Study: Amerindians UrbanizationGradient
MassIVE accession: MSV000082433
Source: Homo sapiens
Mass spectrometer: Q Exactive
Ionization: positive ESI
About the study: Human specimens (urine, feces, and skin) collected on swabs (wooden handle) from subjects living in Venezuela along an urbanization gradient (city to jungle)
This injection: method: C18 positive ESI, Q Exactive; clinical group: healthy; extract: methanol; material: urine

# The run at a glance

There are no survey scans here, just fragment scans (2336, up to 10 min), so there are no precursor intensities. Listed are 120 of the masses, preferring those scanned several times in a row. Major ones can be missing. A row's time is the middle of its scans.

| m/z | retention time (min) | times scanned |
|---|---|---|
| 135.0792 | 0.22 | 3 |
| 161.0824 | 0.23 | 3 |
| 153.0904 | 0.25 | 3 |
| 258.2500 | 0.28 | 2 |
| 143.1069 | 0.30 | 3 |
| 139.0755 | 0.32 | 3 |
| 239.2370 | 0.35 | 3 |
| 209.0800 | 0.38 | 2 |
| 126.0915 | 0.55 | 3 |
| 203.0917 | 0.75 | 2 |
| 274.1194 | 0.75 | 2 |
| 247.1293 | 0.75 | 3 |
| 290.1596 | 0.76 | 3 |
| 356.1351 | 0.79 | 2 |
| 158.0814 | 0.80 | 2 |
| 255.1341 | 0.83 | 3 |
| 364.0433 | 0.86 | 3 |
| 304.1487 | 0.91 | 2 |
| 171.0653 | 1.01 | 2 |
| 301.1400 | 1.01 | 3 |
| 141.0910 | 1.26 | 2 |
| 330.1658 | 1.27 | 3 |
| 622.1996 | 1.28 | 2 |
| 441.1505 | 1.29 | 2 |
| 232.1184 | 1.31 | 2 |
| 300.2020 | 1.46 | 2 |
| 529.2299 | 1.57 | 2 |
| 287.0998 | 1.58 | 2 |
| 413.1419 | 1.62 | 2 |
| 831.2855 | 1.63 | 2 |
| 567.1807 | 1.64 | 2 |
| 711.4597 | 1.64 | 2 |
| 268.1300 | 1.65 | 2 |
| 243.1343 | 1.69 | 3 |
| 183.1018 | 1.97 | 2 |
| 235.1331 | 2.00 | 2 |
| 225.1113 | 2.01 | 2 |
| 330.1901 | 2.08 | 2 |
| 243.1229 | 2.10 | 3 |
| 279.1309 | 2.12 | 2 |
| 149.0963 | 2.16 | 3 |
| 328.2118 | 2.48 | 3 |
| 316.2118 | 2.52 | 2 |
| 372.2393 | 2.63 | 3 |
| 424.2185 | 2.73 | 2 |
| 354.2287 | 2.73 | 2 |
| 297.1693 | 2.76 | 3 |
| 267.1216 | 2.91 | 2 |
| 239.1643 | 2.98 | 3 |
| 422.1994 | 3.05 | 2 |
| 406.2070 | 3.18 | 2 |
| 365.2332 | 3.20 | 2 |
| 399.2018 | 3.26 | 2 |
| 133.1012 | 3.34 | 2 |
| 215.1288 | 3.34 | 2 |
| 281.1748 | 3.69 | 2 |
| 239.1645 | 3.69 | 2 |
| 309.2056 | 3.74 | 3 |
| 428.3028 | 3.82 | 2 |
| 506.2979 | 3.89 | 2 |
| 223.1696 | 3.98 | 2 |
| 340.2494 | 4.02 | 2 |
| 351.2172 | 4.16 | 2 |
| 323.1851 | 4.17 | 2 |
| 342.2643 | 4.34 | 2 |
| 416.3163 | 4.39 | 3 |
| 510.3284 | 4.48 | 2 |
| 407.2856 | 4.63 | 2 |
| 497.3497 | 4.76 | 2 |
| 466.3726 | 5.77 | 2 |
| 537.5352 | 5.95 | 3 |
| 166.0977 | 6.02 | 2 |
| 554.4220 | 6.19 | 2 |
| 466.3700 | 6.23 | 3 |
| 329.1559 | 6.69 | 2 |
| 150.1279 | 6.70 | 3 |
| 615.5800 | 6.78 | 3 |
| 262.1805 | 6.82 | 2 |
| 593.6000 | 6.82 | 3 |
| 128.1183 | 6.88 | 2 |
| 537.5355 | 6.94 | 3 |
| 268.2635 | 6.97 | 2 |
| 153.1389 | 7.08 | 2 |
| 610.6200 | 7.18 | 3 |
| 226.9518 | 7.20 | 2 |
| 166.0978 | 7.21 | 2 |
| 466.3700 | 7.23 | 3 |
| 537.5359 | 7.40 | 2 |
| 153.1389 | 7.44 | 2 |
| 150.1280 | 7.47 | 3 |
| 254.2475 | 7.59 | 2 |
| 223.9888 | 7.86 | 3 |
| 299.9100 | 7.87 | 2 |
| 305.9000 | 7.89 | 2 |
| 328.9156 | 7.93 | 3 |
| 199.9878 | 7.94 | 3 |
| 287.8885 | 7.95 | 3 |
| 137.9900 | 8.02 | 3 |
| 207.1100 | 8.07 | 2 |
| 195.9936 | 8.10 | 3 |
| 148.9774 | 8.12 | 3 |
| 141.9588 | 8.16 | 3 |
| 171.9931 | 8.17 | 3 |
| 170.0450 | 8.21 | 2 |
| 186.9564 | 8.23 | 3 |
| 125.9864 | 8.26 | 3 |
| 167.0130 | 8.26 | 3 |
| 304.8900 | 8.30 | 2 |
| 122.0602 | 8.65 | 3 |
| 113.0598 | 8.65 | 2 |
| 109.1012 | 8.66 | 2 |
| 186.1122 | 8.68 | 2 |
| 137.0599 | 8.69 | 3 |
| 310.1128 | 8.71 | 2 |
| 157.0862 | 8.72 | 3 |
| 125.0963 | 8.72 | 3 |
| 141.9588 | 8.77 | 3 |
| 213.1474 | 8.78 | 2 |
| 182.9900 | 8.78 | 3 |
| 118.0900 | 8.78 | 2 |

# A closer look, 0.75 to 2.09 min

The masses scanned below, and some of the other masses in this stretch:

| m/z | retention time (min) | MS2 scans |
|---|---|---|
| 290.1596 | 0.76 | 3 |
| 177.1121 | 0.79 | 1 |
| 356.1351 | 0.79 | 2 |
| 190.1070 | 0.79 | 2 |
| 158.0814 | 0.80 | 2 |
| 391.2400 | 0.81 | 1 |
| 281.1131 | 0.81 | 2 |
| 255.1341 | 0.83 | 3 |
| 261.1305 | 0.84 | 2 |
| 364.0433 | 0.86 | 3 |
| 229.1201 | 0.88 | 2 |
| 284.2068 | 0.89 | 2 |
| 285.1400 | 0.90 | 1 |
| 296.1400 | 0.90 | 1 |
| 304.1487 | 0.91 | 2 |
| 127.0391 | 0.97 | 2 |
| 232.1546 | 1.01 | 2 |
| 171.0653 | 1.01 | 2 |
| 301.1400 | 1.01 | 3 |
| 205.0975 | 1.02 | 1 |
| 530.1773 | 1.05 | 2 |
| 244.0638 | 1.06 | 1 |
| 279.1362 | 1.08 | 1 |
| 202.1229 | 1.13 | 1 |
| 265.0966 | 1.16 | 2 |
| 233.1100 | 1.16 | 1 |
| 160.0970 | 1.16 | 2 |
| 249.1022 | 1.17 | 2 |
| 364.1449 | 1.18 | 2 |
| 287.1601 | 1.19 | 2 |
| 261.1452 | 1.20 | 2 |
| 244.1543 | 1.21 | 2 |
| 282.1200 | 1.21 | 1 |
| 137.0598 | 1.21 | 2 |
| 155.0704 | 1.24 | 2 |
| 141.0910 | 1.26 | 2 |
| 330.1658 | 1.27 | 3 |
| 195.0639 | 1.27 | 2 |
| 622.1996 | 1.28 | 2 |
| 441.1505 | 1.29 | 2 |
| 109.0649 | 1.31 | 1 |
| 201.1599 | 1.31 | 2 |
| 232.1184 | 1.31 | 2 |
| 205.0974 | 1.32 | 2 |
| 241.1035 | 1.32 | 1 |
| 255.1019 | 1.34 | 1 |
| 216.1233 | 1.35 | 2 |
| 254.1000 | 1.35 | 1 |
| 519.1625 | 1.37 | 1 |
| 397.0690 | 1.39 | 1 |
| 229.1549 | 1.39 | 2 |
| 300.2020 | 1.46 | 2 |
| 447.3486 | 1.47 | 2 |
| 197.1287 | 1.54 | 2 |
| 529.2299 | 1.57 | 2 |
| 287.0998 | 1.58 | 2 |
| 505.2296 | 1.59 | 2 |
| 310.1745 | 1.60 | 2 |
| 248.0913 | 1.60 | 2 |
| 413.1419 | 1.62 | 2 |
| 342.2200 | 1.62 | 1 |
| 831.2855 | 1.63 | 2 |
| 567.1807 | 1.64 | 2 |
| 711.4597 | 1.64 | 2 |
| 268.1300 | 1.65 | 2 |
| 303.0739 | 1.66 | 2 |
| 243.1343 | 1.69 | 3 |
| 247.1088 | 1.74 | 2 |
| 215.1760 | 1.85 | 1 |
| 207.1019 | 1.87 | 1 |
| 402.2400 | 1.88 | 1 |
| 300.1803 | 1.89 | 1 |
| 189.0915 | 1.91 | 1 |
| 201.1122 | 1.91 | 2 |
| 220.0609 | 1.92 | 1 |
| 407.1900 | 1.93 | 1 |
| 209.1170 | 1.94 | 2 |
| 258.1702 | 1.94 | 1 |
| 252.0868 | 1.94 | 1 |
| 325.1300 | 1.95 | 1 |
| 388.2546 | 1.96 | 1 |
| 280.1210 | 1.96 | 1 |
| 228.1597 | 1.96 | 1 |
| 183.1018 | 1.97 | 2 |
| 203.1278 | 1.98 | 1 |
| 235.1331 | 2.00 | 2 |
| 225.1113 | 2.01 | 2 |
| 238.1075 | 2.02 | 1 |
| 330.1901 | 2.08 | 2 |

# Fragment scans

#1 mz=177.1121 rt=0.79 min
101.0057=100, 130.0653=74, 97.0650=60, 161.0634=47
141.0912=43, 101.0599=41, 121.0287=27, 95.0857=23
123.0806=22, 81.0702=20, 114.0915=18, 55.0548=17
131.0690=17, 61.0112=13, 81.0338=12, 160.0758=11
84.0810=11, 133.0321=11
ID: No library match. No formula scored well. Neutral losses: 2 H2O to 141.0912, 3 H2O to 123.0806. Small ions: 130.0653 C9H8N+, 84.0810 C5H10N+, 55.0548 C4H7+. Commonly read as 130.0653 (indole methylene), though other structures fit.

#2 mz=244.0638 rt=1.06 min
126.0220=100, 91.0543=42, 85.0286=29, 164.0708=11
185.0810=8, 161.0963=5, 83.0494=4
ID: Ion C10H14NO4S+, likely [M+H]+ of C10H13NO4S; structure open.
Fragment ions:
  83.0494: C5H7O+
  85.0286: C4H5O2+
  91.0543: C7H7+
  126.0220: C2H8NO3S+
  164.0708: C9H10NO2+ (CH4O2S lost)
  185.0810: C9H13O4+ (CHNS lost)
Ranked candidates for C10H13NO4S [M+H]+:
  phenylacetyltaurine, O=C(Cc1ccccc1)NCCS(=O)(=O)O 0.45
  not listed 0.55

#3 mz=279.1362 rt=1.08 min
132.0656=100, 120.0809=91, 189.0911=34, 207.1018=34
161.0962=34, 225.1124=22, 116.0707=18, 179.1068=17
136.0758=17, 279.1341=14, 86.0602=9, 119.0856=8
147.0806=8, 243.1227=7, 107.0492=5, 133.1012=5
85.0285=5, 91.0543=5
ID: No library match. No formula scored well. Small ions: 133.1012 C10H13+, 132.0656 C5H10NO3+, 120.0809 C8H10N+, 119.0856 C9H11+, 116.0707 C5H10NO2+, 86.0602 C4H8NO+, 85.0285 C4H5O2+. Commonly read as 120.0809 (phenylalanine immonium), though other structures fit.

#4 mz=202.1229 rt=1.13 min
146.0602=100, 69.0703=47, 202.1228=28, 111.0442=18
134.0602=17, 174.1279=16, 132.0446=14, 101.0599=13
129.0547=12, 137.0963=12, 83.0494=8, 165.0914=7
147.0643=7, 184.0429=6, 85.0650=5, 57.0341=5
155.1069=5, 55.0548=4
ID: Ion C13H16NO+, likely [M+H]+ of C13H15NO; structure open.
Fragment ions:
  55.0548: C4H7+
  57.0341: C3H5O+
  69.0703: C5H9+
  83.0494: C5H7O+
  85.0650: C5H9O+
  132.0446: C8H6NO+ (C5H10 lost)
  134.0602: C8H8NO+ (C5H8 lost)
  137.0963: C9H13O+ (C4H3N lost)
  146.0602: C9H8NO+ (C4H8 lost)
  174.1279: C12H16N+ (CO lost)
  202.1228: precursor

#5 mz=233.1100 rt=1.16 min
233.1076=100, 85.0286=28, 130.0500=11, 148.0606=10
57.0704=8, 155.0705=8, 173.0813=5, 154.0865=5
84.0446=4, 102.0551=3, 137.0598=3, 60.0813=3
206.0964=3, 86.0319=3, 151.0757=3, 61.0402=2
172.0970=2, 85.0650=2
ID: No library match. No formula scored well. Small ions: 60.0813 C3H10N+.

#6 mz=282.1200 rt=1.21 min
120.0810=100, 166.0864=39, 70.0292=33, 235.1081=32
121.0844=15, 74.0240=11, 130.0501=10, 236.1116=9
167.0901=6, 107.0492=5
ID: Best ion formula, uncertain: C11H16N5O4+. Another ion of the same compound would help confirm this.
Fragment ions:
  70.0292: C3H4NO+
  74.0240: C2H4NO2+
  107.0492: C7H7O+
  120.0810: C8H10N+
  130.0501: C5H8NO3+
  166.0864: C9H12NO2+
  235.1081: C10H13N5O2+•

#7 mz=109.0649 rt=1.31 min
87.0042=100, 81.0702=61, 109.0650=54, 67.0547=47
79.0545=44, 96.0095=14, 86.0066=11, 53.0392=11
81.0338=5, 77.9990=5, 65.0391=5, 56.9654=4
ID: The ion is C7H9O+.
Fragment ions:
  53.0392: C4H5+ (C3H4O lost)
  65.0391: C5H5+ (C2H4O lost)
  67.0547: C5H7+ (C2H2O lost)
  79.0545: C6H7+ (CH2O lost)
  81.0338: C5H5O+ (C2H4 lost)
  81.0702: C6H9+ (CO lost)
  109.0650: precursor

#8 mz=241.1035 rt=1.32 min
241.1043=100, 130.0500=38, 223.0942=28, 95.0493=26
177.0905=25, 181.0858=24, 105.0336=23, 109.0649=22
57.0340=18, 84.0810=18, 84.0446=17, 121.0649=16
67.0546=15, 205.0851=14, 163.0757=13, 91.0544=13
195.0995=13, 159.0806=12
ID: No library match. No formula scored well. Neutral losses: H2O to 223.0942. Small ions: 91.0544 C7H7+, 67.0546 C5H7+, 57.0340 C3H5O+. Commonly read as 91.0544 (benzyl or tropylium), though other structures fit.

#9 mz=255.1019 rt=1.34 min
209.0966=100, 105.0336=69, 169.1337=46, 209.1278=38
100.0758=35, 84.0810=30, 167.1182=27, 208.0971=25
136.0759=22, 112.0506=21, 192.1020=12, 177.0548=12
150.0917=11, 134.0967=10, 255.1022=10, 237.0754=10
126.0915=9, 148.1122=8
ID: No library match. No formula scored well. Neutral losses: CH2O2 to 209.0966, C6H6 to 177.0548. Small ions: 150.0917 C9H12NO+, 148.1122 C10H14N+, 134.0967 C9H12N+, 84.0810 C5H10N+. Commonly read as 84.0810 (lysine or pipecolate immonium), though other structures fit.

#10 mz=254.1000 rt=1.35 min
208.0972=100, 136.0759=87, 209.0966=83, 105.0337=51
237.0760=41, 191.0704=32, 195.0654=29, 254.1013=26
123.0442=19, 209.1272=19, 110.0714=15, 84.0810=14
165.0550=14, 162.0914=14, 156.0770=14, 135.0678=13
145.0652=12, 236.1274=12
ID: The ion is C10H17NNaO5+. Another ion of the same compound would help confirm this.

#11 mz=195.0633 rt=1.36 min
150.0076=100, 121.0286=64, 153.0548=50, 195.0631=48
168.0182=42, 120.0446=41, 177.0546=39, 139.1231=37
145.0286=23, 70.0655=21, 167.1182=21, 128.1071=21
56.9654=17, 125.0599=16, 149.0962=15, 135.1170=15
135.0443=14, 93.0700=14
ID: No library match. No formula scored well. Small ions: 93.0700 C7H9+.

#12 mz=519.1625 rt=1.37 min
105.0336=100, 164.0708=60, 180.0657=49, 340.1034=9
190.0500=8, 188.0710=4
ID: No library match. Candidate ion formulas, none certain: C24H27N2O11+, score 0.10.

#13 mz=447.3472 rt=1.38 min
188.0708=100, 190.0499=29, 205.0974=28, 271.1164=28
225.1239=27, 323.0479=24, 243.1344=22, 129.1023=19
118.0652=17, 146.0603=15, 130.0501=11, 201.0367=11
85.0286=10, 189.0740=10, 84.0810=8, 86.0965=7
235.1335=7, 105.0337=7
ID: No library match. No formula scored well. Small ions: 130.0501 C5H8NO3+, 118.0652 C8H8N+, 86.0965 C5H12N+, 85.0286 C4H5O2+, 84.0810 C5H10N+.

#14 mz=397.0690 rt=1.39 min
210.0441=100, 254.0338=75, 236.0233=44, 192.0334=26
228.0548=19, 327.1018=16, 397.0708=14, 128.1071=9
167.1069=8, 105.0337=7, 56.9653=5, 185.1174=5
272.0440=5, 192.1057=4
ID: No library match. Candidate ion formulas, none certain: C16H17N2O8S+, score 0.16.

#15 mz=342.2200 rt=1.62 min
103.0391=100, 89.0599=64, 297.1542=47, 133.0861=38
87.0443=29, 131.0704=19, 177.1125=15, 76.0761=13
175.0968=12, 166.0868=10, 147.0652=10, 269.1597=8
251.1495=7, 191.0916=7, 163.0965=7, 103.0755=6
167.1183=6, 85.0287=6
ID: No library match. No formula scored well. Small ions: 167.1183 C9H15N2O+, 103.0391 C4H7O3+, 89.0599 C4H9O2+, 87.0443 C4H7O2+, 85.0287 C4H5O2+, 76.0761 C3H10NO+. Commonly read as 89.0599 (polyethylene glycol unit), though other structures fit.

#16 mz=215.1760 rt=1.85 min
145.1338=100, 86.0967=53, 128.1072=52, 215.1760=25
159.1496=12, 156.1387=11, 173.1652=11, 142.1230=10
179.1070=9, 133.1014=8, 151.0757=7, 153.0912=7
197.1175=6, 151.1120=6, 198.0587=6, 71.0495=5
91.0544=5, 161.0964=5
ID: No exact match. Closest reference: a known compound, CCC(=O)NCCCCCNC(C)=O ([M+H]+ 201.1598), shifted by +14.0157 (+CH2). That gives C11H22N2O2 ([M+H]+). The formula is firmer than the structure.
Fragment ions:
  71.0495: C4H7O+
  86.0967: C5H12N+
  128.1072: C7H14NO+ (C4H9NO lost)
  142.1230: C8H16NO+ (C3H7NO lost)
  145.1338: C7H17N2O+ (C4H6O lost)
  156.1387: C9H18NO+ (C2H5NO lost)
  159.1496: C8H19N2O+ (C3H4O lost)
  173.1652: C9H21N2O+ (C2H2O lost)
  215.1760: precursor

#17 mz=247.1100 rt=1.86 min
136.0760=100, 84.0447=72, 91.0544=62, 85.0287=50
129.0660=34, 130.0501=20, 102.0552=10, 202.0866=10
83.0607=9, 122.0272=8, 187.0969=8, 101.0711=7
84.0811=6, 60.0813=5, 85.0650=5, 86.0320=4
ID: Ion C13H15N2O3+, likely [M+H]+ of C13H14N2O3; structure open.
Fragment ions:
  60.0813: C3H10N+
  83.0607: C4H7N2+
  84.0447: C4H6NO+
  84.0811: C5H10N+
  85.0287: C4H5O2+
  85.0650: C5H9O+
  91.0544: C7H7+
  101.0711: C4H9N2O+
  102.0552: C4H8NO2+
  129.0660: C5H9N2O2+
  130.0501: C5H8NO3+
  136.0760: C8H10NO+
  202.0866: C12H12NO2+ (CH3NO lost)
Ranked candidates:
  Phenylacetylglutamine, NC(=O)CCC(NC(=O)Cc1ccccc1)C(=O)O as [M+H-H2O]+ 0.08
  Antineoplaston A10, O=C1CCC(NC(=O)Cc2ccccc2)C(=O)N1 as [M+H]+ 0.05
  not listed 0.87

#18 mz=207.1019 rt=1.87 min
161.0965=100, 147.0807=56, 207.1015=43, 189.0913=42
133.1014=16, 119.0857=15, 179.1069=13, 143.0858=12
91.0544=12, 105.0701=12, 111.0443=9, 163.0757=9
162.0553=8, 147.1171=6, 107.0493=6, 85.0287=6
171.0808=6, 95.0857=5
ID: The ion is C12H15O3+.
Fragment ions:
  85.0287: C4H5O2+
  91.0544: C7H7+
  95.0857: C7H11+
  105.0701: C8H9+
  107.0493: C7H7O+
  111.0443: C6H7O2+ (C6H8O lost)
  119.0857: C9H11+ (C3H4O3 lost)
  133.1014: C10H13+ (C2H2O3 lost)
  143.0858: C11H11+ (CH2O2 + H2O lost)
  147.0807: C10H11O+ (C2H4O2 lost)
  161.0965: C11H13O+ (CH2O2 lost)
  163.0757: C10H11O2+ (C2H4O lost)
  171.0808: C12H11O+ (2 H2O lost)
  179.1069: C11H15O2+ (CO lost)
  189.0913: C12H13O2+ (H2O lost)
  207.1015: precursor

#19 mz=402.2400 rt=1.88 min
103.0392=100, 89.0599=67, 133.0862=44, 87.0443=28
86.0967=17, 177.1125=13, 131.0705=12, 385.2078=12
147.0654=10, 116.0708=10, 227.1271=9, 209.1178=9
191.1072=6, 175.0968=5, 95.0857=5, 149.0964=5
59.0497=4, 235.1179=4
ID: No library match. Candidate ion formulas, none certain: C20H37NO5P+, score 0.11. Small ions: 116.0708 C5H10NO2+, 103.0392 C4H7O3+, 95.0857 C7H11+, 89.0599 C4H9O2+, 87.0443 C4H7O2+, 86.0967 C5H12N+. Commonly read as 89.0599 (polyethylene glycol unit), 86.0967 (leucine or isoleucine immonium), though other structures fit.

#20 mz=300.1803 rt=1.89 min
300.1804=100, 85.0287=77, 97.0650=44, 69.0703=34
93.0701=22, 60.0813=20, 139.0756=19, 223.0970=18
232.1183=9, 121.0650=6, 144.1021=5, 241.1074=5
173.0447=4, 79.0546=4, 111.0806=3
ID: CAR 8:2;O, C15H25NO5, [M+H]+; acylcarnitine by its class-specific fragments.
Fragment ions:
  60.0813: C3H10N+
  69.0703: C5H9+
  79.0546: C6H7+
  85.0287: C4H5O2+
  93.0701: C7H9+
  97.0650: C6H9O+
  111.0806: C7H11O+
  121.0650: C8H9O+
  139.0756: C8H11O2+
  144.1021: C7H14NO2+
  173.0447: C7H9O5+
  223.0970: C12H15O4+
  232.1183: C10H18NO5+ (C5H8 lost)
  241.1074: C12H17O5+ (C3H9N lost)
  300.1804: precursor

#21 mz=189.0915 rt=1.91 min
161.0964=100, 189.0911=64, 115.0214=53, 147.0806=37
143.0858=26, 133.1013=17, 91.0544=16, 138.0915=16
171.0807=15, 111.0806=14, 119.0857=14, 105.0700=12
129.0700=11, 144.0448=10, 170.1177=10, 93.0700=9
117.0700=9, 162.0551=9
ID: The ion is C12H13O2+.
Fragment ions:
  91.0544: C7H7+ (C5H6O2 lost)
  93.0700: C7H9+ (C5H4O2 lost)
  105.0700: C8H9+ (C4H4O2 lost)
  117.0700: C9H9+ (C3H4O2 lost)
  119.0857: C9H11+ (C3H2O2 lost)
  129.0700: C10H9+ (C2H4O2 lost)
  133.1013: C10H13+ (C2O2 lost)
  143.0858: C11H11+ (CH2O2 lost)
  147.0806: C10H11O+ (C2H2O lost)
  161.0964: C11H13O+ (CO lost)
  171.0807: C12H11O+ (H2O lost)
  189.0911: precursor
Ranked candidates for C12H14O3 [M+H-H2O]+:
  7-(5-oxocyclopenten-1-yl)hept-5-ynoic acid, O=C(O)CCCC#CCC1=CCCC1=O 0.09
  not listed 0.91

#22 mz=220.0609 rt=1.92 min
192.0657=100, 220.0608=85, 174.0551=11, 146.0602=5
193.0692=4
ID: Ion C11H10NO4+, likely [M+H]+ of C11H9NO4; structure open. Class: Quinolines and derivatives.
Fragment ions:
  146.0602: C9H8NO+ (C2H2O3 lost)
  174.0551: C10H8NO2+ (CH2O2 lost)
  192.0657: C10H10NO3+ (CO lost)
  220.0608: precursor
Ranked candidates for C11H9NO4 [M+H]+:
  4-hydroxy-8-methoxyquinoline-2-carboxylic acid, COc1cccc2c(O)cc(C(=O)O)nc12 0.21
  3-hydroxy-1-methyl-4-oxoquinoline-2-carboxylic acid, Cn1c(C(=O)O)c(O)c(=O)c2ccccc21 0.03
  not listed 0.76

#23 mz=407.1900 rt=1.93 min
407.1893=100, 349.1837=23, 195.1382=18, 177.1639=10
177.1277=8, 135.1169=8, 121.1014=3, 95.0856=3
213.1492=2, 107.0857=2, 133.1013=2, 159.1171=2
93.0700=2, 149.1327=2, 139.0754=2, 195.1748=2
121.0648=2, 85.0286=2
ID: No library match. Candidate ion formulas, none certain: C22H31O5S+, score 0.26. Small ions: 159.1171 C12H15+, 149.1327 C11H17+, 135.1169 C10H15+, 133.1013 C10H13+, 121.1014 C9H13+, 107.0857 C8H11+, 95.0856 C7H11+, 93.0700 C7H9+, 85.0286 C4H5O2+.

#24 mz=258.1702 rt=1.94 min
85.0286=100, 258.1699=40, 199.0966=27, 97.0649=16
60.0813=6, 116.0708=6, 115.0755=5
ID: [M+H]+ of CAR 6:1, C13H23NO4 (rule-based lipid annotation).
Fragment ions:
  60.0813: C3H10N+
  85.0286: C4H5O2+
  97.0649: C6H9O+
  115.0755: C6H11O2+
  116.0708: C5H10NO2+
  199.0966: C10H15O4+ (C3H9N lost)
  258.1699: precursor

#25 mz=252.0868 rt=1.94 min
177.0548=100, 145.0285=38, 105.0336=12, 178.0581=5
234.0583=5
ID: The ion is C12H14NO5+.
Fragment ions:
  105.0336: C7H5O+
  145.0285: C9H5O2+
  177.0548: C10H9O3+ (C2H5NO2 lost)

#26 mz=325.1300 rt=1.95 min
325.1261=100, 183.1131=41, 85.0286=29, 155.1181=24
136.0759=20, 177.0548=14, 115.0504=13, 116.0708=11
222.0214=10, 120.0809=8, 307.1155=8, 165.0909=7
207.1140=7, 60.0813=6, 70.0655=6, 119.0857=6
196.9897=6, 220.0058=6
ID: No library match. Candidate ion formulas, none certain: C17H17N4O3+, score 0.60; C15H22N2O4P+, score 0.12. Top candidate: [M+H]+ of C17H16N4O3. Under C17H17N4O3+: peaks explained: 177.0548 C10H9O3+, 165.0909 C10H13O2+, 136.0759 C8H10NO+, 120.0809 C8H10N+, 119.0857 C9H11+, 116.0708 C5H10NO2+, 115.0504 C4H7N2O2+, 85.0286 C4H5O2+, 70.0655 C4H8N+, 60.0813 C3H10N+.

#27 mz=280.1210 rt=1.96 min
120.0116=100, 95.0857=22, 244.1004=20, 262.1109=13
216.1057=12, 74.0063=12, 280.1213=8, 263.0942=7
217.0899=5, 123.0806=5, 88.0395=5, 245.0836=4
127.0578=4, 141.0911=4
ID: Ion C11H22NO5S+, likely [M+H]+ of C11H21NO5S; structure open.
Fragment ions:
  74.0063: C2H4NS+
  88.0395: C3H6NO2+
  95.0857: C7H11+
  120.0116: C3H6NO2S+
  123.0806: C8H11O+
  127.0578: C7H11S+
  141.0911: C8H13O2+
  216.1057: C10H18NO2S+ (CH2O2 + H2O lost)
  217.0899: C10H17O3S+ (CH5NO2 lost)
  244.1004: C11H18NO3S+ (2 H2O lost)
  245.0836: C11H17O4S+ (H2O + NH3 lost)
  262.1109: C11H20NO4S+ (H2O lost)
  263.0942: C11H19O5S+ (NH3 lost)
  280.1213: precursor
Ranked candidates for C11H21NO5S [M+H]+:
  CCCCCC(O)C(SCC(N)C(=O)O)C(=O)O (in silico) 0.15
  not listed 0.85

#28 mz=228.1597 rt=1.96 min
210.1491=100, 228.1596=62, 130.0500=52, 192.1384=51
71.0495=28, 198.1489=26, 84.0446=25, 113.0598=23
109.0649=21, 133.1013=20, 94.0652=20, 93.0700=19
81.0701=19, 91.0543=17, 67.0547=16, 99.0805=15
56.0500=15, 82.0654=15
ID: The ion is C12H22NO3+.
Fragment ions:
  56.0500: C3H6N+
  67.0547: C5H7+
  71.0495: C4H7O+
  81.0701: C6H9+
  82.0654: C5H8N+
  84.0446: C4H6NO+
  91.0543: C7H7+
  93.0700: C7H9+
  94.0652: C6H8N+
  99.0805: C6H11O+
  109.0649: C7H9O+
  113.0598: C6H9O2+
  130.0500: C5H8NO3+ (C7H14 lost)
  133.1013: C10H13+
  192.1384: C12H18NO+ (2 H2O lost)
  198.1489: C11H20NO2+ (CH2O lost)
  210.1491: C12H20NO2+ (H2O lost)
  228.1596: precursor

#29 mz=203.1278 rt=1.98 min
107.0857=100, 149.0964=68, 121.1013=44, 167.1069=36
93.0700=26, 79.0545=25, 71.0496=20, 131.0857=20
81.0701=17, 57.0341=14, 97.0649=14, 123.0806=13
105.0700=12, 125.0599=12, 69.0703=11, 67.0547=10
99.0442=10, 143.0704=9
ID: Ion C10H19O4+, likely [M+H]+ of C10H18O4; structure open.
Fragment ions:
  57.0341: C3H5O+
  67.0547: C5H7+
  69.0703: C5H9+
  71.0496: C4H7O+
  79.0545: C6H7+
  81.0701: C6H9+
  93.0700: C7H9+
  97.0649: C6H9O+
  99.0442: C5H7O2+
  105.0700: C8H9+
  107.0857: C8H11+
  121.1013: C9H13+
  123.0806: C8H11O+
  125.0599: C7H9O2+
  131.0857: C10H11+
  143.0704: C7H11O3+ (C3H8O lost)
  149.0964: C10H13O+ (3 H2O lost)
  167.1069: C10H15O2+ (2 H2O lost)

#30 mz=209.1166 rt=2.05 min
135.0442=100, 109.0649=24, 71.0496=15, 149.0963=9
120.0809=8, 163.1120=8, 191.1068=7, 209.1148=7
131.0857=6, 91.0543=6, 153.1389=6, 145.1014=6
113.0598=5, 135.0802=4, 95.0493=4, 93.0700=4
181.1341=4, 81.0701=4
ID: The ion is C12H17O3+.
Fragment ions:
  71.0496: C4H7O+
  81.0701: C6H9+
  91.0543: C7H7+
  93.0700: C7H9+
  95.0493: C6H7O+
  109.0649: C7H9O+
  113.0598: C6H9O2+ (C6H8O lost)
  131.0857: C10H11+ (C2H6O3 lost)
  135.0442: C8H7O2+ (C4H10O lost)
  135.0802: C9H11O+ (C3H6O2 lost)
  145.1014: C11H13+ (CH2O2 + H2O lost)
  149.0963: C10H13O+ (C2H4O2 lost)
  163.1120: C11H15O+ (CH2O2 lost)
  191.1068: C12H15O2+ (H2O lost)

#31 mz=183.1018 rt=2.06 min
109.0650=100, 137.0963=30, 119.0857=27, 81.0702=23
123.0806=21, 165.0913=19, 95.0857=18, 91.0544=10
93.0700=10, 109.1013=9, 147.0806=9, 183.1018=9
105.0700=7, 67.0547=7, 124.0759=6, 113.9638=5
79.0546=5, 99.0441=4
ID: The ion is C10H15O3+.
Fragment ions:
  67.0547: C5H7+
  79.0546: C6H7+
  81.0702: C6H9+
  91.0544: C7H7+ (C3H8O3 lost)
  93.0700: C7H9+ (C3H6O3 lost)
  95.0857: C7H11+ (C3H4O3 lost)
  99.0441: C5H7O2+ (C5H8O lost)
  105.0700: C8H9+ (C2H6O3 lost)
  109.0650: C7H9O+ (C3H6O2 lost)
  109.1013: C8H13+ (C2H2O3 lost)
  119.0857: C9H11+ (CH2O2 + H2O lost)
  123.0806: C8H11O+ (C2H4O2 lost)
  137.0963: C9H13O+ (CH2O2 lost)
  147.0806: C10H11O+ (2 H2O lost)
  165.0913: C10H13O2+ (H2O lost)
  183.1018: precursor

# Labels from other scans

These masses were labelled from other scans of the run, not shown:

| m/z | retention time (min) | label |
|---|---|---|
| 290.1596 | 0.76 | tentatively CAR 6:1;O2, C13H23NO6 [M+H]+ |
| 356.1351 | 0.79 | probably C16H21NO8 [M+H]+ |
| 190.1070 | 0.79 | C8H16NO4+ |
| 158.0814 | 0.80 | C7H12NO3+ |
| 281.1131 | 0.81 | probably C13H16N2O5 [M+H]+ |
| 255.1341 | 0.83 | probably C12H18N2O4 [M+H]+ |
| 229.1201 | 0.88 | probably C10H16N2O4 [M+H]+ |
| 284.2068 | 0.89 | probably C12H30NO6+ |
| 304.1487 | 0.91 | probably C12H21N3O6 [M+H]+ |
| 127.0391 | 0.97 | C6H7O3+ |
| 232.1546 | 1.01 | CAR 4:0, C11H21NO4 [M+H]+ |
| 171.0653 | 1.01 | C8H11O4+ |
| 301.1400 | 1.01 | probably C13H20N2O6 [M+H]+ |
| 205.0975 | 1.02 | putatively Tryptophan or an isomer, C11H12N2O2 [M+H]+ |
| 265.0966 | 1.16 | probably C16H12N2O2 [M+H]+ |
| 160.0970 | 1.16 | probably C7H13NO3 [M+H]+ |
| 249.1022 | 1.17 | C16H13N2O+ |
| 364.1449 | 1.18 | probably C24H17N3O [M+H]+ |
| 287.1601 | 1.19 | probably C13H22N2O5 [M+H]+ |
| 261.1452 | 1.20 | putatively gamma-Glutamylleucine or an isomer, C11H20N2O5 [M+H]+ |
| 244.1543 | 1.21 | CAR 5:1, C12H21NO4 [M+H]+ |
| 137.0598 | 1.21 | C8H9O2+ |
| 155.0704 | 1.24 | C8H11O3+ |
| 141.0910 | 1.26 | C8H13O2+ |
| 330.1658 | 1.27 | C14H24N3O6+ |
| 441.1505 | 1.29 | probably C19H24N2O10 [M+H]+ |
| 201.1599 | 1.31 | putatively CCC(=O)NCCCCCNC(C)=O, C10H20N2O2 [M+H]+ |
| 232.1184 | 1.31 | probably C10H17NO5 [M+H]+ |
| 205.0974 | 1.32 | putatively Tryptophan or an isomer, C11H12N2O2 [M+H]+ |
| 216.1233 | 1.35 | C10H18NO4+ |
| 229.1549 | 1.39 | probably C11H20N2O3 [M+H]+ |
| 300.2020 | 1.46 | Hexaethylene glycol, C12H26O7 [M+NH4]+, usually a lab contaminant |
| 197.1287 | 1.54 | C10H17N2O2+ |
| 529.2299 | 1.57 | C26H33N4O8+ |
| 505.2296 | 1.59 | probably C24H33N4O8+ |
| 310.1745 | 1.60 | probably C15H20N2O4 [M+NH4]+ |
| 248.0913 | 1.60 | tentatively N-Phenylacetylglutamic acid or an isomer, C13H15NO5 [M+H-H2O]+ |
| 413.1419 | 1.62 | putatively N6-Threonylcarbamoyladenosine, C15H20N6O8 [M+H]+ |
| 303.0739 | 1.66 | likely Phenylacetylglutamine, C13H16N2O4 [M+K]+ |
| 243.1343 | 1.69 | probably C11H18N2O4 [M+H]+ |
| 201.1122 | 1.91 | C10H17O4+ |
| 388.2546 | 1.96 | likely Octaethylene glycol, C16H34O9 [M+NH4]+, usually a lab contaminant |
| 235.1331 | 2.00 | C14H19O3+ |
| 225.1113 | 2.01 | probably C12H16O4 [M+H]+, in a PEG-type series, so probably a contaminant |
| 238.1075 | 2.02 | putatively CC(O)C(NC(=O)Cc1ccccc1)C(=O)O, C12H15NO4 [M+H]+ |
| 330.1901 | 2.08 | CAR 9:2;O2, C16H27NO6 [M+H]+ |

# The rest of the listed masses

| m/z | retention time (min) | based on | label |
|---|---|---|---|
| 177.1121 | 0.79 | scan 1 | unknown |
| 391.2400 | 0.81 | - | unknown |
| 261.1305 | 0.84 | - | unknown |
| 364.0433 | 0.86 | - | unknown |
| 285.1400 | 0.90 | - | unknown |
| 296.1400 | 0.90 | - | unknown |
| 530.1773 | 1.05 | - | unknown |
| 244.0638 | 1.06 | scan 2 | probably C10H13NO4S [M+H]+ |
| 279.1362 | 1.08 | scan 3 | unknown |
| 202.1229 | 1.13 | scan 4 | probably C13H15NO [M+H]+ |
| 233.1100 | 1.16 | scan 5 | unknown |
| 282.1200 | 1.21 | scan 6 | tentatively C11H16N5O4+ |
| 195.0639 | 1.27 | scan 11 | unknown |
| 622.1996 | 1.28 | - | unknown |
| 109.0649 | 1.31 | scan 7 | C7H9O+ |
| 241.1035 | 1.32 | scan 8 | unknown |
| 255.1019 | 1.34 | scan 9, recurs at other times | unknown (perhaps background, or a peak's tail) |
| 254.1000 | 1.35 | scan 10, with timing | probably [M+Na]+ of the molecule that gives 232.1184 (C10H17NO5) |
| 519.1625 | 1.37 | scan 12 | unknown |
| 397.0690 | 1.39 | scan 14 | unknown |
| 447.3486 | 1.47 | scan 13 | unknown |
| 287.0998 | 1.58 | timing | probably [M+Na]+ of the molecule that gives 303.0739 (likely Phenylacetylglutamine) |
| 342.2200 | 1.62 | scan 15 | unknown |
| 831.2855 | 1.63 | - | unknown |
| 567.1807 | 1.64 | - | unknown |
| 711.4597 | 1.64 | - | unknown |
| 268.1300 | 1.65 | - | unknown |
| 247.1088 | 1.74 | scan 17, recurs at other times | probably C13H14N2O3 [M+H]+ (perhaps background, or a peak's tail) |
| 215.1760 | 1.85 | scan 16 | probably C11H22N2O2 [M+H]+ |
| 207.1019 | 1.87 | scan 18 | C12H15O3+ |
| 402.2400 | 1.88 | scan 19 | unknown |
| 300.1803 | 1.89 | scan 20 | CAR 8:2;O, C15H25NO5 [M+H]+ |
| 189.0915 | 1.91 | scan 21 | C12H13O2+ |
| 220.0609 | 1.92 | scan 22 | probably C11H9NO4 [M+H]+ |
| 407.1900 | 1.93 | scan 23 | unknown |
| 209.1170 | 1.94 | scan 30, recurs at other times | C12H17O3+ (perhaps background, or a peak's tail) |
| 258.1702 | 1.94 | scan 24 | CAR 6:1, C13H23NO4 [M+H]+ |
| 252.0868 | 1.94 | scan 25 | C12H14NO5+ |
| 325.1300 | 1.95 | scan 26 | unknown |
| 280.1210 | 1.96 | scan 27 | probably C11H21NO5S [M+H]+ |
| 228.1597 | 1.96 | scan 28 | C12H22NO3+ |
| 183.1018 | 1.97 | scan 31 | C10H15O3+ |
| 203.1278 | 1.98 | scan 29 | probably C10H18O4 [M+H]+ |

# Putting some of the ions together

- At 1.31 min, 2 masses probably come from one molecule, C10H17NO5: 232.1184 [M+H]+ and 254.1000 [M+Na]+.
- At 1.66 min, 2 masses probably come from one molecule, likely Phenylacetylglutamine (C13H16N2O4): 303.0739 [M+K]+ and 287.0998 [M+Na]+.